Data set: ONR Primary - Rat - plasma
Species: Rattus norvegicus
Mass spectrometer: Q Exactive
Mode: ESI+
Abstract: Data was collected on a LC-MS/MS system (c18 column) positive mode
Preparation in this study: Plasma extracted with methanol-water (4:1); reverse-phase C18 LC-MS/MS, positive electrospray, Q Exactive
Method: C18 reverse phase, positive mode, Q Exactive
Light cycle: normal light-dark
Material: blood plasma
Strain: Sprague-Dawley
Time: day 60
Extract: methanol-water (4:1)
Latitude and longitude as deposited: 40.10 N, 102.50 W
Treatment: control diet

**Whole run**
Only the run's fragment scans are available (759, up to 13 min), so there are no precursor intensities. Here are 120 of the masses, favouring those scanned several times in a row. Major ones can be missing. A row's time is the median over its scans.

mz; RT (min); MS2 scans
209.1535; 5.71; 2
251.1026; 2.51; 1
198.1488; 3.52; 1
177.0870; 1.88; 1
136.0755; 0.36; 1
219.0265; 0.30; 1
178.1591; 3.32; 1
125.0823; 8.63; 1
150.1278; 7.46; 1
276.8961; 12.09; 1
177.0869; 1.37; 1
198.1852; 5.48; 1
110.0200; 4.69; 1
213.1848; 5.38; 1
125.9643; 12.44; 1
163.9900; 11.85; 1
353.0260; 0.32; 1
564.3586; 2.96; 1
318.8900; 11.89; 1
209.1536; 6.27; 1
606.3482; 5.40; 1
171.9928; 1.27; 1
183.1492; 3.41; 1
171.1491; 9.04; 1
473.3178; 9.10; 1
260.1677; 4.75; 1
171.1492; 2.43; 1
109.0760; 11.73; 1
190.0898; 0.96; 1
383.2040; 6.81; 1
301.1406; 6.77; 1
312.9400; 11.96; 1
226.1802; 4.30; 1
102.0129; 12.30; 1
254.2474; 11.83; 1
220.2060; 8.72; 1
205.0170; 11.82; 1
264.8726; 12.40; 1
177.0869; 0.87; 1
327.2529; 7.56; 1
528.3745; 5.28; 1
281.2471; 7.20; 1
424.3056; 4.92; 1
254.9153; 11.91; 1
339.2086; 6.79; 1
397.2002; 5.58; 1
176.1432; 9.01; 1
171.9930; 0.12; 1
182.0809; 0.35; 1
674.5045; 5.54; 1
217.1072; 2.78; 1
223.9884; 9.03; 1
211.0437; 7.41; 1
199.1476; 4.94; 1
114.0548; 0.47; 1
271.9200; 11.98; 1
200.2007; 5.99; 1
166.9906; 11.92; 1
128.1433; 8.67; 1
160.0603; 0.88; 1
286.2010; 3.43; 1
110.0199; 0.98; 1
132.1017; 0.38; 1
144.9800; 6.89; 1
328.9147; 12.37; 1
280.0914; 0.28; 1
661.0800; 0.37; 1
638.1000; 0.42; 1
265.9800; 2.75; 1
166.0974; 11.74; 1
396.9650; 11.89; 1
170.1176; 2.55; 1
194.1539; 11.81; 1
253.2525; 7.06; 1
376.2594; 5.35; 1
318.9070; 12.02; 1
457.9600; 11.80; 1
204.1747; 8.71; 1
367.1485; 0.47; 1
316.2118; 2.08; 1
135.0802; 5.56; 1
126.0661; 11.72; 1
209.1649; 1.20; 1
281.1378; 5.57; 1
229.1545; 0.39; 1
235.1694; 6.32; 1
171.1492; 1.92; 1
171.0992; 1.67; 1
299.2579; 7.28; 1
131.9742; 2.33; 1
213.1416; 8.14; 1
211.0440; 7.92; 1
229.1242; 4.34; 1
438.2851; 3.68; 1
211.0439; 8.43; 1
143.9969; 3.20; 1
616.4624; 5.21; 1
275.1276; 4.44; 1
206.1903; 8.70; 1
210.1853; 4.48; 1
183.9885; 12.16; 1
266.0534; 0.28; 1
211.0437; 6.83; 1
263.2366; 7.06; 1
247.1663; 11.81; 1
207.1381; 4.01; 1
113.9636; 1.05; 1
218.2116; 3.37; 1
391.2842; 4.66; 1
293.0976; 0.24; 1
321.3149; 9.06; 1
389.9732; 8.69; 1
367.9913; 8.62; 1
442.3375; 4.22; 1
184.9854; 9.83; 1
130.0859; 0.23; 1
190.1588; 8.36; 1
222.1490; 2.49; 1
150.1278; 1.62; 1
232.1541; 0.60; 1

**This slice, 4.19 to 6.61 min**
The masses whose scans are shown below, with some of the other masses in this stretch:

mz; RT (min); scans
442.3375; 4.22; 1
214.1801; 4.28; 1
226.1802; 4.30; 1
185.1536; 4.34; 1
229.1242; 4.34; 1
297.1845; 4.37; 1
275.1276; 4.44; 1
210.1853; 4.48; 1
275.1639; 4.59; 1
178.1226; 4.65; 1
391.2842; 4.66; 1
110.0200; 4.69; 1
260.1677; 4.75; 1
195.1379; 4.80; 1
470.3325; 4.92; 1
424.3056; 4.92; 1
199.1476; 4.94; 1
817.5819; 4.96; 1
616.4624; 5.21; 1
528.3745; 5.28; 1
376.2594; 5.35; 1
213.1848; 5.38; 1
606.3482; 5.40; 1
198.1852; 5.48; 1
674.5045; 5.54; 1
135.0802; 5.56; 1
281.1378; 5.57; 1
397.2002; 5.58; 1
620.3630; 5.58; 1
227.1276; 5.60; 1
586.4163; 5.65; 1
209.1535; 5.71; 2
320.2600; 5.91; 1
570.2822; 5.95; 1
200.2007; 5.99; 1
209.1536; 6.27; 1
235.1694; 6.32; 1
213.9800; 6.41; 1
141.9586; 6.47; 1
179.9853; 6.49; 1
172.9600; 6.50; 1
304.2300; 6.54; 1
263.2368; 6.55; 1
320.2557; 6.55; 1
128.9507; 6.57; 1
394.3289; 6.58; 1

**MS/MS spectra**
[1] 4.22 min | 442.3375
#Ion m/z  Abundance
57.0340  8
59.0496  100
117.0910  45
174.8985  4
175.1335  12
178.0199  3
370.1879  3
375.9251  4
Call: Likely PPG (7), CC(O)COC(C)COC(C)COC(C)COC(C)COC(C)COC(C)CO (C21H44O8, [M+NH4]+).
Candidates for C21H44O8 [M+NH4]+, with the chance of each: PPG (7), CC(O)COC(C)COC(C)COC(C)COC(C)COC(C)COC(C)CO 85%; CC(O)COCC(C)OCC(C)OCC(C)OCC(C)OCC(C)OCC(C)O 3%; not listed 12%
Fragment ions: 57.0340 = C3H5O+; 59.0496 = C3H7O+; 117.0910 = C6H13O2+; 175.1335 = C9H19O3+

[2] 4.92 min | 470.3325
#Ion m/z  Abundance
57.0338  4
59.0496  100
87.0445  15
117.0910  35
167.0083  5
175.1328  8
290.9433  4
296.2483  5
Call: Tentative composition C22H48NO9+.
Fragment ions: 57.0338 = C3H5O+; 59.0496 = C3H7O+; 87.0445 = C4H7O2+; 117.0910 = C6H13O2+; 175.1328 = C9H19O3+

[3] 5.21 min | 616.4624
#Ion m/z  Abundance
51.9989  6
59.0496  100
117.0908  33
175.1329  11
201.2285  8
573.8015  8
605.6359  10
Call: Likely PPG (10), CC(O)COC(C)COC(C)COC(C)COC(C)COC(C)COC(C)COC(C)COC(C)COC(C)CO (C30H62O11, [M+NH4]+). Class: Organooxygen compounds.
Candidates for C30H62O11 [M+NH4]+, with the chance of each: PPG (10), CC(O)COC(C)COC(C)COC(C)COC(C)COC(C)COC(C)COC(C)COC(C)COC(C)CO 79%; CC(O)COC(C)COC(C)COC(C)COC(C)COCC(C)OCC(C)OCC(C)OCC(C)OCC(C)O 6%; not listed 15%
Fragment ions: 59.0496 = C3H7O+; 117.0908 = C6H13O2+; 175.1329 = C9H19O3+

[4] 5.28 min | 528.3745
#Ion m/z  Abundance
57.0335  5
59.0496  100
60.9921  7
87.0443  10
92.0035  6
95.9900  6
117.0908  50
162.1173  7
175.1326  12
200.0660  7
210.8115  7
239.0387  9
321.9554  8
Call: C25H54NO10+; most likely C25H50O10 as [M+NH4]+. No structure assigned.
Fragment ions: 57.0335 = C3H5O+; 59.0496 = C3H7O+; 60.9921 = CHO3+; 87.0443 = C4H7O2+; 117.0908 = C6H13O2+; 175.1326 = C9H19O3+

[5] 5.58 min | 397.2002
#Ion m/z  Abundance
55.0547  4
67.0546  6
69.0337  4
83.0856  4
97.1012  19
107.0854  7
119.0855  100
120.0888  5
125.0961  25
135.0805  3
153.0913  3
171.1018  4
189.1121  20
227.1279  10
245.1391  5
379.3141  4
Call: Ranked ion formulas (unconfirmed): C24H29O5+, score 0.84. Assuming C24H29O5+: assigned product ions: 245.1391 C12H21O5+, 227.1279 C12H19O4+, 189.1121 C9H17O4+, 125.0961 C8H13O+, 119.0855 C9H11+, 107.0854 C8H11+, 97.1012 C7H13+, 69.0337 C4H5O+, 67.0546 C5H7+. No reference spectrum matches.

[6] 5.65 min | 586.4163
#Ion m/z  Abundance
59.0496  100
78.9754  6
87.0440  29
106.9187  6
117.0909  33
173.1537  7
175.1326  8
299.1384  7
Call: C28H60NO11+; most likely C28H56O11 as [M+NH4]+. No structure assigned. Class: Organooxygen compounds.
Fragment ions: 59.0496 = C3H7O+; 87.0440 = C4H7O2+; 117.0909 = C6H13O2+; 173.1537 = C10H21O2+; 175.1326 = C9H19O3+

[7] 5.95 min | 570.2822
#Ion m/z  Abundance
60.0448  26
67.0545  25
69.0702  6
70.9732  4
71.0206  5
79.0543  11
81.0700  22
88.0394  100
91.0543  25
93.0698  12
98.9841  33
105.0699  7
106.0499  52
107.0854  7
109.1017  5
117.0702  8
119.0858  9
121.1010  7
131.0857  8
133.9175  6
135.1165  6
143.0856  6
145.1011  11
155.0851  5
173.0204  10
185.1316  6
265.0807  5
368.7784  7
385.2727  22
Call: Tentatively the lipid LPS 22:6 (C28H44NO9P, [M+H]+).
Fragment ions: 60.0448 = C2H6NO+; 67.0545 = C5H7+; 69.0702 = C5H9+; 79.0543 = C6H7+; 81.0700 = C6H9+; 88.0394 = C3H6NO2+; 91.0543 = C7H7+; 93.0698 = C7H9+; 98.9841 = H4O4P+; 105.0699 = C8H9+; 106.0499 = C3H8NO3+; 107.0854 = C8H11+; 109.1017 = C8H13+; 117.0702 = C9H9+; 119.0858 = C9H11+; 121.1010 = C9H13+; 131.0857 = C10H11+; 135.1165 = C10H15+; 143.0856 = C11H11+; 145.1011 = C11H13+; 155.0851 = C12H11+; 173.0204 = C3H10O6P+; 185.1316 = C14H17+

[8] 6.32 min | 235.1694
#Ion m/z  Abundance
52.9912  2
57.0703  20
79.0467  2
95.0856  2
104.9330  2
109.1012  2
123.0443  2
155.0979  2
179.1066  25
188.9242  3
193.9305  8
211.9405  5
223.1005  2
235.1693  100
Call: Likely 3,5-Ditert-butyl-4-hydroxybenzaldehyde, CC(C)(C)c1cc(C=O)cc(C(C)(C)C)c1O (C15H22O2, [M+H]+).
Candidates for C15H22O2 [M+H]+, with the chance of each: 3,5-Ditert-butyl-4-hydroxybenzaldehyde, CC(C)(C)c1cc(C=O)cc(C(C)(C)C)c1O 84%; 3,5-Di-tert-butylsalicylaldehyde, CC(C)(C)c1cc(C=O)c(O)c(C(C)(C)C)c1 6%; not listed 10%
Fragment ions: 57.0703 = C4H9+; 95.0856 = C7H11+; 109.1012 = C8H13+; 123.0443 = C7H7O2+; 179.1066 = C11H15O2+ loss of C4H8; 235.1693 = C15H23O2+ (precursor)

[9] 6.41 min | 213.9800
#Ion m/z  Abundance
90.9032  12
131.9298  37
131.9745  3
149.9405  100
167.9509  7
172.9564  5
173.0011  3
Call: Reads as inorganic or metal-containing ion.

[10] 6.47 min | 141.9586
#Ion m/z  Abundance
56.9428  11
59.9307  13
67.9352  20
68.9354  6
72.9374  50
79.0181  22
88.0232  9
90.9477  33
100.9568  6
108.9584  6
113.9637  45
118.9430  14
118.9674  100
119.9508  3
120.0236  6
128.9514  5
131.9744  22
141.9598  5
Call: Reads as inorganic or metal-containing ion.

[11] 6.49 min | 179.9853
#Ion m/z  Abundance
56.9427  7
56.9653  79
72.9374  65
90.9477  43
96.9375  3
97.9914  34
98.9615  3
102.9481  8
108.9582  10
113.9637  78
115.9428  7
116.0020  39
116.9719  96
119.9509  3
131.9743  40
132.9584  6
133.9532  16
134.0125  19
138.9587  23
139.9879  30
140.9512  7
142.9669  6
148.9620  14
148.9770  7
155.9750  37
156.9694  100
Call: Probably not a sample metabolite as such: iron adduct ion, FeC5H6N3O+.

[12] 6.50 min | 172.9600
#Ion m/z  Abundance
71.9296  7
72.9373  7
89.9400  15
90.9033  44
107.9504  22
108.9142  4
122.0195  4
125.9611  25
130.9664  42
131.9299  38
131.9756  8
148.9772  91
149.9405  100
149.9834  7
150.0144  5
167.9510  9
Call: Reads as inorganic or metal-containing ion.

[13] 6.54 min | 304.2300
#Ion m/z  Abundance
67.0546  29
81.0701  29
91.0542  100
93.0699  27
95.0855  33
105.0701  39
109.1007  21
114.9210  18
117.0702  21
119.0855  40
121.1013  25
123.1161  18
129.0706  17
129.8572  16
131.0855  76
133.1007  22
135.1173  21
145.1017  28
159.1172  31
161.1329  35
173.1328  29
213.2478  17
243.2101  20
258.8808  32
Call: Low-mass fragments fit 95.0855 C7H11+, 93.0699 C7H9+, 91.0542 C7H7+, 81.0701 C6H9+, 67.0546 C5H7+. Possible markers: 91.0542 (benzyl or tropylium). Ranked ion formulas (unconfirmed): C16H34NO2S+, score 0.26. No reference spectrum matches.

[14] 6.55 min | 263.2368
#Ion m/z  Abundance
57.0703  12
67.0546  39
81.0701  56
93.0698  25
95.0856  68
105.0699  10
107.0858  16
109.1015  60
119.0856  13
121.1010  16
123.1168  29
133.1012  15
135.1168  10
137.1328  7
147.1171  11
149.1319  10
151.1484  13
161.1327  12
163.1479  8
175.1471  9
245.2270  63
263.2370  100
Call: Composition C18H31O+; not identified further.
Fragment ions: 57.0703 = C4H9+; 67.0546 = C5H7+; 81.0701 = C6H9+; 93.0698 = C7H9+; 95.0856 = C7H11+; 105.0699 = C8H9+; 107.0858 = C8H11+; 109.1015 = C8H13+; 119.0856 = C9H11+; 121.1010 = C9H13+; 123.1168 = C9H15+; 133.1012 = C10H13+; 135.1168 = C10H15+; 137.1328 = C10H17+; 147.1171 = C11H15+; 149.1319 = C11H17+; 151.1484 = C11H19+; 161.1327 = C12H17+; 163.1479 = C12H19+; 175.1471 = C13H19+ loss of C5H12O; 245.2270 = C18H29+ loss of H2O; 263.2370 = C18H31O+ (precursor)

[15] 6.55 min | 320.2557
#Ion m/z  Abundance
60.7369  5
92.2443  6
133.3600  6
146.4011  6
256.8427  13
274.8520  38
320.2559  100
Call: Composition C18H35NNaO2+; not identified further. Another ion of the same compound would help confirm this.

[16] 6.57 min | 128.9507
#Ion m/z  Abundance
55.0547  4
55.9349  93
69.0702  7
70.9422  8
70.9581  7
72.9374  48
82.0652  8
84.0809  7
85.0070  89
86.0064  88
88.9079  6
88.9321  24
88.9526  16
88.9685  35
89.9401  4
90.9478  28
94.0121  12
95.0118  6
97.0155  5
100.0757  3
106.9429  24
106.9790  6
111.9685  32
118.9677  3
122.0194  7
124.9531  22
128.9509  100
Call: Reads as inorganic or metal-containing ion.

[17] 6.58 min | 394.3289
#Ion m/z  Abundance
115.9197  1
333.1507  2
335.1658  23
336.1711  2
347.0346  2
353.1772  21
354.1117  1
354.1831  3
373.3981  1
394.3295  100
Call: Composition C22H45NNaO3+; not identified further. Another ion of the same compound would help confirm this.

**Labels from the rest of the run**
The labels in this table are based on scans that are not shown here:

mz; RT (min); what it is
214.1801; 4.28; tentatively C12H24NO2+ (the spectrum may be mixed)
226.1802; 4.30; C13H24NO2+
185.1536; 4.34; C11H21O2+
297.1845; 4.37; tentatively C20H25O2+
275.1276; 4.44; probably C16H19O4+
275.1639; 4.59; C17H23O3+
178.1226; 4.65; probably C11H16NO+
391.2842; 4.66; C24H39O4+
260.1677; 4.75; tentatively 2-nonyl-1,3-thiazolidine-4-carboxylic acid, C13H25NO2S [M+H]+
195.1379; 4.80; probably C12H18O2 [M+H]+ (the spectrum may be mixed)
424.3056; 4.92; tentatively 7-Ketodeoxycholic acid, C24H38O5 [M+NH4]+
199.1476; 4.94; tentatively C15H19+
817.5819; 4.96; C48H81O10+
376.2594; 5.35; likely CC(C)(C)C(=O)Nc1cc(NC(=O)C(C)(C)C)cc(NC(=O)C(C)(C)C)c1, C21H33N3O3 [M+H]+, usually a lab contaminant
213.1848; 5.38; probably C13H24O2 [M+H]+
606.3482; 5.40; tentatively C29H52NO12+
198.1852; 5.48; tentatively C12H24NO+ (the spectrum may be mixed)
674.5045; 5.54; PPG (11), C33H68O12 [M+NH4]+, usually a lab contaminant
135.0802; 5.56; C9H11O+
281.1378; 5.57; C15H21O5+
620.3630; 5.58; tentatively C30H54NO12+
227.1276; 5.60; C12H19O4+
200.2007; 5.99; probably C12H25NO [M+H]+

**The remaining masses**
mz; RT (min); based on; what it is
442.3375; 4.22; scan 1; likely PPG (7), C21H44O8 [M+NH4]+, usually a lab contaminant
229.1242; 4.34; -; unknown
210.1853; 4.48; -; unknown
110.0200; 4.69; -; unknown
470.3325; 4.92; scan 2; tentatively C22H48NO9+
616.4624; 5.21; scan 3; likely PPG (10), C30H62O11 [M+NH4]+, usually a lab contaminant
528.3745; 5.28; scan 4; probably C25H50O10 [M+NH4]+
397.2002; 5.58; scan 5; unknown
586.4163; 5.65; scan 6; probably C28H56O11 [M+NH4]+
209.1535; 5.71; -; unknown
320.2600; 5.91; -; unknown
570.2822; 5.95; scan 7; tentatively LPS 22:6, C28H44NO9P [M+H]+
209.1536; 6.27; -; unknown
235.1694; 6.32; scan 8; likely 3,5-Ditert-butyl-4-hydroxybenzaldehyde, C15H22O2 [M+H]+, usually a lab contaminant
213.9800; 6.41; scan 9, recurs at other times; probably an inorganic or metal-containing ion (perhaps background, or a peak's tail)
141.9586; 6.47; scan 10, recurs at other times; probably an inorganic or metal-containing ion (perhaps background, or a peak's tail)
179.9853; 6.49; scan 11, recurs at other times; probably an iron adduct ion (perhaps background, or a peak's tail)
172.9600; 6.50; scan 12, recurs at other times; probably an inorganic or metal-containing ion (perhaps background, or a peak's tail)
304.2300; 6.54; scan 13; unknown
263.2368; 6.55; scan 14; C18H31O+
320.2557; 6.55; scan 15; probably C18H35NNaO2+
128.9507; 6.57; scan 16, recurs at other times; probably an inorganic or metal-containing ion (perhaps background, or a peak's tail)
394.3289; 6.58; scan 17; probably C22H45NNaO3+